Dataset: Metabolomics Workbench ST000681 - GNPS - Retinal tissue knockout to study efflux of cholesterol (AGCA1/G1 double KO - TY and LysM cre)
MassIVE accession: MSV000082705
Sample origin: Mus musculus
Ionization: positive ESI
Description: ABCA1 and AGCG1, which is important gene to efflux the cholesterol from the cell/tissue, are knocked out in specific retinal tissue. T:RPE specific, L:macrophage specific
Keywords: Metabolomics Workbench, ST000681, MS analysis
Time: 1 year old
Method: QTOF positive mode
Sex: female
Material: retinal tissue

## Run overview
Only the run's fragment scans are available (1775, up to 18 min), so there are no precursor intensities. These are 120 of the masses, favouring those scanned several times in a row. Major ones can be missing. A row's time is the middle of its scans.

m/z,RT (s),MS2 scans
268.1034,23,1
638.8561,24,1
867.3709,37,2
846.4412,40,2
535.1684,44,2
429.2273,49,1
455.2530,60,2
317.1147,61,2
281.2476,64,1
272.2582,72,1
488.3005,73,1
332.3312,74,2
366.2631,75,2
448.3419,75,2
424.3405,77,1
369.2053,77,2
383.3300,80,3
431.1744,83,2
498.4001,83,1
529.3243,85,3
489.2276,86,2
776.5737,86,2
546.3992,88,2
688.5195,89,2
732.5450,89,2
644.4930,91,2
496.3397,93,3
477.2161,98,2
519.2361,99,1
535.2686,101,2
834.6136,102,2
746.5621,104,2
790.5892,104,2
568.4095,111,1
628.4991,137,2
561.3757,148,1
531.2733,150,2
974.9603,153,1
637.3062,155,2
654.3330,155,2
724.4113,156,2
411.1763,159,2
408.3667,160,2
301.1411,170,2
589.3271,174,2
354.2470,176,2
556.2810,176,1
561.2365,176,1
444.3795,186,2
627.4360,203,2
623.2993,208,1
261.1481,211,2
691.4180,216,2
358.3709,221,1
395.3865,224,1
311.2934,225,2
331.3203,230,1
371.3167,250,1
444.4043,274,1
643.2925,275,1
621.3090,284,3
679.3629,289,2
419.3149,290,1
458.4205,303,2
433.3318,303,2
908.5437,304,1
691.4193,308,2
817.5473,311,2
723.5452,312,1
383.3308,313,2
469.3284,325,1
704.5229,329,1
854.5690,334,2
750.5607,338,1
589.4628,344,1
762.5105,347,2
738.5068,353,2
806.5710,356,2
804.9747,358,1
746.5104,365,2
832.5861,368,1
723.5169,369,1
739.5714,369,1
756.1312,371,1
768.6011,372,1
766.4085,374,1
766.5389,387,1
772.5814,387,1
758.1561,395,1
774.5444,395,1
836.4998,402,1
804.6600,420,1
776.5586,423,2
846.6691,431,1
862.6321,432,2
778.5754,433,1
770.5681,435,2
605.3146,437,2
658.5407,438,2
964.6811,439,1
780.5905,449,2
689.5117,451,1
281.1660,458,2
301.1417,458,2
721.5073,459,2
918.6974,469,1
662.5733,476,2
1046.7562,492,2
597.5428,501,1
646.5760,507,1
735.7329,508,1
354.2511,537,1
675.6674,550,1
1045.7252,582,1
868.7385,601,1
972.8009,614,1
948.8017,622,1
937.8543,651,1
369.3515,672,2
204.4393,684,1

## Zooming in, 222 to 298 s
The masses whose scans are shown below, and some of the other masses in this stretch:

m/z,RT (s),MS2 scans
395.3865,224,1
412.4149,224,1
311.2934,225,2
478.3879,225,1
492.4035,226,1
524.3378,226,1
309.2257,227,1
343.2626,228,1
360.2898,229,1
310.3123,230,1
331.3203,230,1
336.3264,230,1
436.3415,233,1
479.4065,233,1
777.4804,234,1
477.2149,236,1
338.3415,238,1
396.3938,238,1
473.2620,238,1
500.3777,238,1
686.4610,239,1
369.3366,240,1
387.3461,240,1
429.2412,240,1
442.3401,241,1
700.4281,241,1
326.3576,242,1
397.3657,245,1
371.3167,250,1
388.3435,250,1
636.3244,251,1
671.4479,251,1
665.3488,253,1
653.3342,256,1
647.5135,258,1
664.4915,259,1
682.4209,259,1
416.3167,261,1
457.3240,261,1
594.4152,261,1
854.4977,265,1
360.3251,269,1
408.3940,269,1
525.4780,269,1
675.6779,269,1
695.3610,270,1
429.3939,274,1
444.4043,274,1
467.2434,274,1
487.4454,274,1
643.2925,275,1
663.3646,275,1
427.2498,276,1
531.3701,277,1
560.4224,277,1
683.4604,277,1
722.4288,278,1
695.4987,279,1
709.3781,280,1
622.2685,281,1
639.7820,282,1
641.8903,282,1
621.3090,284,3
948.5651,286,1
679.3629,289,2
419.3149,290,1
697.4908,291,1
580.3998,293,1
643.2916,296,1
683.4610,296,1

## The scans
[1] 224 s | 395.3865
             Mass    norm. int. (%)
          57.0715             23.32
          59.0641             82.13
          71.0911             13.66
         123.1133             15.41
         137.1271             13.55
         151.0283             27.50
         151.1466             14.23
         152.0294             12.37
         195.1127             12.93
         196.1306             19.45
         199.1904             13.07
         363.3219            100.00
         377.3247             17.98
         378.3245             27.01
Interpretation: No annotation.

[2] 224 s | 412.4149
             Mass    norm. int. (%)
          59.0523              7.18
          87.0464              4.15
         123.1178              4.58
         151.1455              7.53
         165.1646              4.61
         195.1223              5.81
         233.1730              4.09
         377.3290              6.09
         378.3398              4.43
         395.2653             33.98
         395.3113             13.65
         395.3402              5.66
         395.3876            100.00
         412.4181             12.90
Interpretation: Tentative composition C26H54NO2+.
Peaks: 123.1178 C9H15+; 165.1646 C12H21+; 395.3876 C26H51O2+ loss of NH3; 412.4181 precursor

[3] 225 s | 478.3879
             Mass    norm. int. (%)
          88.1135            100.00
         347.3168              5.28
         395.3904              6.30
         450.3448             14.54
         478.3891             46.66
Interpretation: Tentative composition C29H52NO4+. This scan alone may not settle the call.

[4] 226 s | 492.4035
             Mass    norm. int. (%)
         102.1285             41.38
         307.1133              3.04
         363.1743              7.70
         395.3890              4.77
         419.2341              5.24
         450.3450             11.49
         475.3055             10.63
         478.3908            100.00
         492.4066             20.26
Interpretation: Tentative composition C30H54NO4+.
Peaks: 102.1285 C6H16N+; 395.3890 C26H51O2+ loss of C4H3NO2; 478.3908 C29H52NO4+ loss of CH2; 492.4066 precursor

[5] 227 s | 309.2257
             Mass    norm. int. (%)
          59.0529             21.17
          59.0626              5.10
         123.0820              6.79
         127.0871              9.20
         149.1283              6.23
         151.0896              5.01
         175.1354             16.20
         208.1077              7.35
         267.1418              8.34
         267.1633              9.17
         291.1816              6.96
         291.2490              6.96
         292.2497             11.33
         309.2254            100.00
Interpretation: Low-mass fragments fit 149.1283 C6H17N2O2+.

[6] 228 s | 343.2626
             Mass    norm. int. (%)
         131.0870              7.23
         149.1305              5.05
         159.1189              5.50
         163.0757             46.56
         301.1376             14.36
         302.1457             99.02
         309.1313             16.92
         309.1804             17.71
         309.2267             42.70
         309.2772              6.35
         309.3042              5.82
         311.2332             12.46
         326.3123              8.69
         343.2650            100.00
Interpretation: Tentative composition C23H35O2+. Another ion of the same compound would help confirm this.

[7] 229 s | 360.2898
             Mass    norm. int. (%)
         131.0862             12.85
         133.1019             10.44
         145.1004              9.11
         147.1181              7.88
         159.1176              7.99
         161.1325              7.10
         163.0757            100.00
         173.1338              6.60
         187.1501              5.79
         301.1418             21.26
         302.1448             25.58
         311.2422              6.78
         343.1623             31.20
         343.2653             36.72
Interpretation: Tentative composition C23H38NO2+.
Peaks: 131.0862 C10H11+; 133.1019 C10H13+; 145.1004 C11H13+; 147.1181 C11H15+; 159.1176 C12H15+; 161.1325 C12H17+ loss of C11H21NO2; 163.0757 C10H11O2+ loss of C13H27N; 173.1338 C13H17+ loss of C10H21NO2; 343.2653 C23H35O2+ loss of NH3

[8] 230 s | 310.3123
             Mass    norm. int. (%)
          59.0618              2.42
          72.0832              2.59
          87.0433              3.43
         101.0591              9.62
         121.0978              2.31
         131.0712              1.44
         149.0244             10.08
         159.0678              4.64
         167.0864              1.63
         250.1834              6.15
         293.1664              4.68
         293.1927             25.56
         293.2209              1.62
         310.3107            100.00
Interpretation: Low-mass fragments fit 87.0433 C4H7O2+.

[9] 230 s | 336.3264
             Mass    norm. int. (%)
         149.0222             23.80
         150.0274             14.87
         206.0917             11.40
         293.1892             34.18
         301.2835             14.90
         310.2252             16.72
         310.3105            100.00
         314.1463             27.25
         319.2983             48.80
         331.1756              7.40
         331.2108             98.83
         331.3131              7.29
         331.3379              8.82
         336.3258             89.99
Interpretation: Tentative composition C22H42NO+.

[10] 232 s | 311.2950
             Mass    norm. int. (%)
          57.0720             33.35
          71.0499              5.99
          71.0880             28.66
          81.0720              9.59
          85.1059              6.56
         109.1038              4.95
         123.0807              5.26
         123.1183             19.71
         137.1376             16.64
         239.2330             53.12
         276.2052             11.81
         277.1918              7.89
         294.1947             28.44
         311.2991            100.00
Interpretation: Low-mass fragments fit 123.1183 C9H15+, 71.0499 C4H7O+.

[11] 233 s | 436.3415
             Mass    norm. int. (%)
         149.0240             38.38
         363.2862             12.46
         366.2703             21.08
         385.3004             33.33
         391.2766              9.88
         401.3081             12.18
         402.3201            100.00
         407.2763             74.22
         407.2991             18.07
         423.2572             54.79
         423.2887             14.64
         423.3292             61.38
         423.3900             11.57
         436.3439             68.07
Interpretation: Tentative composition C26H46NO4+. Some main peaks are unassigned, so the spectrum may be mixed.

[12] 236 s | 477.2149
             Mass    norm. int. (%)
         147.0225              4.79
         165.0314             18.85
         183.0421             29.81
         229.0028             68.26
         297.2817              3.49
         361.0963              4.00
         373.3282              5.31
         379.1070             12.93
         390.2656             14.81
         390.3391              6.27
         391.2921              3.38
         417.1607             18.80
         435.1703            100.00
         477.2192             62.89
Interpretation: Tentative composition C22H39O7P2+.
Peaks: 165.0314 C5H10O4P+; 229.0028 C5H11O6P2+; 361.0963 C15H23O6P2+ loss of C7H16O; 379.1070 C15H25O7P2+ loss of C7H14; 417.1607 C19H31O6P2+ loss of C3H8O; 435.1703 C19H33O7P2+ loss of C3H6; 477.2192 precursor

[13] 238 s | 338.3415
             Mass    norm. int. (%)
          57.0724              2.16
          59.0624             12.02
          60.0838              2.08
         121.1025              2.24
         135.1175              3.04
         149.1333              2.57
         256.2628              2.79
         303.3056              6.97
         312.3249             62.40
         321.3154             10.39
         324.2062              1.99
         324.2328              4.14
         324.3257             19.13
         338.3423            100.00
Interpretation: Ion C22H44NO+, likely [M+H]+ of C22H43NO; structure open.
Peaks: 135.1175 C10H15+; 149.1333 C11H17+; 256.2628 C16H34NO+ loss of C6H10; 303.3056 C22H39+ loss of H2O + NH3; 312.3249 C20H42NO+ loss of C2H2; 321.3154 C22H41O+ loss of NH3; 324.3257 C21H42NO+ loss of CH2; 338.3423 precursor

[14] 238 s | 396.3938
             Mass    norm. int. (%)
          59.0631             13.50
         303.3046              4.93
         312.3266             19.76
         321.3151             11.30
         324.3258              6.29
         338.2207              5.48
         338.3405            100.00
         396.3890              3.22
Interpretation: Formula candidates: C24H50N3O+ 0.41.

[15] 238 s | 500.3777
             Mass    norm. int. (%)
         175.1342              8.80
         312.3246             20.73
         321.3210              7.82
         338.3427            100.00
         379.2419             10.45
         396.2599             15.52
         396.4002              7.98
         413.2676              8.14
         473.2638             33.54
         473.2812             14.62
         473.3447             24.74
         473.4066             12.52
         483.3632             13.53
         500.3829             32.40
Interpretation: Tentative composition C24H54NO9+. This spectrum alone may not be enough to confirm it.

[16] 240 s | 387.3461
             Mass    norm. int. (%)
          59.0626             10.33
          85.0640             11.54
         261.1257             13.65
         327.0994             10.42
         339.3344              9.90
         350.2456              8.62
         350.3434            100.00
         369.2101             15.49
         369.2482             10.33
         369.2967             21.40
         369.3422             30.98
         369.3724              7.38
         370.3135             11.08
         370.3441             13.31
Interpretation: Tentative composition C23H47O4+. This scan alone may not settle the call. Some main peaks are unassigned, so the spectrum may be mixed.

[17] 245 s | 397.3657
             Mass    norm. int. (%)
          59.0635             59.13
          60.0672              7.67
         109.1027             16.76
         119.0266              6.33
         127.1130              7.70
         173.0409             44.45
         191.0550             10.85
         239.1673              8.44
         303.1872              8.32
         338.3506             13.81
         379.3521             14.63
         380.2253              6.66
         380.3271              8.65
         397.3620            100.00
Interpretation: Low-mass fragments fit 127.1130 C8H15O+.

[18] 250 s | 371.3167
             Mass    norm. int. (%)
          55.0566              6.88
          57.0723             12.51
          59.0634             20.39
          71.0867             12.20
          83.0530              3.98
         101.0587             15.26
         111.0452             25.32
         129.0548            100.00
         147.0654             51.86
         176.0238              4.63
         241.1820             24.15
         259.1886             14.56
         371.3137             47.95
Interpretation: Tentative composition C22H43O4+. Another ion of the same compound would help confirm this.
Peaks: 71.0867 C5H11+; 111.0452 C6H7O2+; 129.0548 C6H9O3+; 147.0654 C6H11O4+; 241.1820 C14H25O3+ loss of C8H18O; 371.3137 precursor

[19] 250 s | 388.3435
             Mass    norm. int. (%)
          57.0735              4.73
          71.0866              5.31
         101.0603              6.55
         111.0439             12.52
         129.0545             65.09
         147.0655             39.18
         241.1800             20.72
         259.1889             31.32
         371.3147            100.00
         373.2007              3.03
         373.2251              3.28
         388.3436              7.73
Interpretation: Likely Di(2-ethylhexyl) adipate, CCCCC(CC)COC(=O)CCCCC(=O)OCC(CC)CCCC or a close isomer (C22H42O4, [M+NH4]+). Likely class: Fatty Acyls.
Structure candidates for C22H42O4 [M+NH4]+, most likely first: Di(2-ethylhexyl) adipate, CCCCC(CC)COC(=O)CCCCC(=O)OCC(CC)CCCC: 42%; Dioctyl adipate, CCCCCCCCOC(=O)CCCCC(=O)OCCCCCCCC: 7%; something else: 51%
Peaks: 71.0866 C5H11+; 101.0603 C5H9O2+; 111.0439 C6H7O2+; 129.0545 C6H9O3+; 147.0655 C6H11O4+; 371.3147 C22H43O4+ loss of NH3; 388.3436 precursor

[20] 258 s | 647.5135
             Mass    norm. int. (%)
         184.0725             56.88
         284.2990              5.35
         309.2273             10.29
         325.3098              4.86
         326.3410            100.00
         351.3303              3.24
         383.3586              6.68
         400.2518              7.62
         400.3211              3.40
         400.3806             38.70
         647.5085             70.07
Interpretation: Level 3: SM 30:1;O2 | C35H71N2O6P | [M+H]+.
Peaks: 184.0725 C5H15NO4P+; 325.3098 C21H41O2+; 326.3410 C21H44NO+; 400.3806 C24H50NO3+; 647.5085 precursor

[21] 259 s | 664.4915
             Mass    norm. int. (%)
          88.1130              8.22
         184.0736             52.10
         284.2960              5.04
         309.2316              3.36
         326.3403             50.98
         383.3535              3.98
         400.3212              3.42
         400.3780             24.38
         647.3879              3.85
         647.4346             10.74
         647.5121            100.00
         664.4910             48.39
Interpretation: PC 27:0, C35H70NO8P, [M+H]+; phosphatidylcholine by its class-specific fragments. Sum composition; the individual chains are not resolved.
Peaks: 88.1130 C5H14N+; 184.0736 C5H15NO4P+; 284.2960 C18H38NO+; 326.3403 C21H44NO+; 400.3780 C24H50NO3+; 664.4910 precursor

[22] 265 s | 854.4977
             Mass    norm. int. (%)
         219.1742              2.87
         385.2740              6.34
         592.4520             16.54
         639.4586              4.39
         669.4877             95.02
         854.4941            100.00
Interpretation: PS 42:11, C48H72NO10P, [M+H]+; phosphatidylserine by its class-specific fragments.

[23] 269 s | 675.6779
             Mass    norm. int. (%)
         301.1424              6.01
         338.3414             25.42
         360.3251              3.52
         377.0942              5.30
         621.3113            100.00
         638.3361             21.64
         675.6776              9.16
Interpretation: Composition C44H87N2O2+; not identified further. This scan alone may not settle the call. Some main peaks are unassigned, so the spectrum may be mixed.

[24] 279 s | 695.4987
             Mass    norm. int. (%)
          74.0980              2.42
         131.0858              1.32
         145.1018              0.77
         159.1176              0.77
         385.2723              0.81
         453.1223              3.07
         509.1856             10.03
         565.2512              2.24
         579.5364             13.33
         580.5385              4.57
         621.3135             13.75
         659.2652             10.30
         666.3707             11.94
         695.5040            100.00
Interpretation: Low-mass fragments fit 159.1176 C12H15+, 145.1018 C11H13+, 131.0858 C10H11+.

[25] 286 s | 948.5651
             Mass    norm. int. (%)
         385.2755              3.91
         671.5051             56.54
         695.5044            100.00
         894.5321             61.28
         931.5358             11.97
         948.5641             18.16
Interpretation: Tentative composition C51H83NO13P+.
Peaks: 695.5044 C40H72O7P+; 894.5321 C51H77NO10P+ loss of 3 H2O; 931.5358 C51H80O13P+ loss of NH3; 948.5641 precursor

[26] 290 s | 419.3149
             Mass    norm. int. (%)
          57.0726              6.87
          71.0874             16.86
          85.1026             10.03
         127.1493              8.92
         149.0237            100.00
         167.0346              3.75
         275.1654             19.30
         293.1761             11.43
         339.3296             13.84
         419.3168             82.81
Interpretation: Composition C26H43O4+; not identified further. Likely class: Benzene and substituted derivatives.
Peaks: 127.1493 C9H19+; 149.0237 C8H5O3+; 275.1654 C17H23O3+ loss of C9H20O; 293.1761 C17H25O4+ loss of C9H18; 419.3168 precursor

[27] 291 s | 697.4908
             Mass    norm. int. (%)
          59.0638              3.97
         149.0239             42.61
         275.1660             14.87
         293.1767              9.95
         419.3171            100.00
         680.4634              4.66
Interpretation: Formula candidates: C40H65N4O6+ 0.16.

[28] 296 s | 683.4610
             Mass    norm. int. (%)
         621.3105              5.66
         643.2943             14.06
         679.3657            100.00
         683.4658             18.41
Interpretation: Tentative composition C36H69NaO8P+. Another ion of the same compound would help confirm this. Some main peaks are unassigned, so the spectrum may be mixed.

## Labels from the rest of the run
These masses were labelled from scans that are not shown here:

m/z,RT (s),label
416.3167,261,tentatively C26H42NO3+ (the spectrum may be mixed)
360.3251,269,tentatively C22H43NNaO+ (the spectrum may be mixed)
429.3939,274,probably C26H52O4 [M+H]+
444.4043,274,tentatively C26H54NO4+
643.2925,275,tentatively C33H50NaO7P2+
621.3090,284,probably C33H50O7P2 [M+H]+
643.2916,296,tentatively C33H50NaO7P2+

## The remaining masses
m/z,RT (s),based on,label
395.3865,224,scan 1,unknown
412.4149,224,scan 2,tentatively C26H54NO2+
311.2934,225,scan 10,unknown
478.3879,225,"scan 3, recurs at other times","tentatively C29H52NO4+ (perhaps background, or a peak's tail)"
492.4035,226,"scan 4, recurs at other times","tentatively C30H54NO4+ (perhaps background, or a peak's tail)"
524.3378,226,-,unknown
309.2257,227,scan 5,unknown
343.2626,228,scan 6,tentatively C23H35O2+
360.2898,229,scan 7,tentatively C23H38NO2+
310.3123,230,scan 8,unknown
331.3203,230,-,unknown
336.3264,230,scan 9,tentatively C22H42NO+
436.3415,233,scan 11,tentatively C26H46NO4+ (the spectrum may be mixed)
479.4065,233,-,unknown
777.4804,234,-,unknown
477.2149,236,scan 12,tentatively C22H39O7P2+
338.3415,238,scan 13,probably C22H43NO [M+H]+
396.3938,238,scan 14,unknown
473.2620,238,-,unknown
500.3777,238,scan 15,tentatively C24H54NO9+
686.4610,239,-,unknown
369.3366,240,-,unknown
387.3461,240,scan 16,tentatively C23H47O4+ (the spectrum may be mixed)
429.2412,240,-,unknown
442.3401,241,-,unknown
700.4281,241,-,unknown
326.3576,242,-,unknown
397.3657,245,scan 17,unknown
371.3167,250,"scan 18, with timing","probably [M+H]+ of the molecule that gives 388.3435 (likely Di(2-ethylhexyl) adipate or an isomer), usually a lab contaminant"
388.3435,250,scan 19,"likely Di(2-ethylhexyl) adipate or an isomer, C22H42O4 [M+NH4]+, usually a lab contaminant"
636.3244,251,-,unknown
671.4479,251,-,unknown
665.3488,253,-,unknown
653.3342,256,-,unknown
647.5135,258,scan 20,"SM 30:1;O2, C35H71N2O6P [M+H]+"
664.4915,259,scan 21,"PC 27:0, C35H70NO8P [M+H]+"
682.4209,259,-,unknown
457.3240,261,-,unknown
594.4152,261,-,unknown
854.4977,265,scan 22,"PS 42:11, C48H72NO10P [M+H]+"
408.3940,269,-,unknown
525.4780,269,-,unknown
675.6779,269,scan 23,probably C44H87N2O2+ (the spectrum may be mixed)
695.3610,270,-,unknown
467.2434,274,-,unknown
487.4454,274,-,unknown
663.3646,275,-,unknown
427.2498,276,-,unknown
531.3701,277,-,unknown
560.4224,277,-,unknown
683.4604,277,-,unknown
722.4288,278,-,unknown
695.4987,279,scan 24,unknown
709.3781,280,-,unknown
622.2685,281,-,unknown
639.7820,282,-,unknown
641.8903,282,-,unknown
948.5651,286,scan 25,tentatively C51H83NO13P+
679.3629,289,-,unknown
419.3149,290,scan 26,C26H43O4+
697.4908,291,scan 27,unknown
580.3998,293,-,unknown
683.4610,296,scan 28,tentatively C36H69NaO8P+ (the spectrum may be mixed)

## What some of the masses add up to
- At 250 s, 2 masses probably come from one molecule, likely Di(2-ethylhexyl) adipate or an isomer (C22H42O4), usually a lab contaminant: 388.3435 [M+NH4]+ and 371.3167 [M+H]+.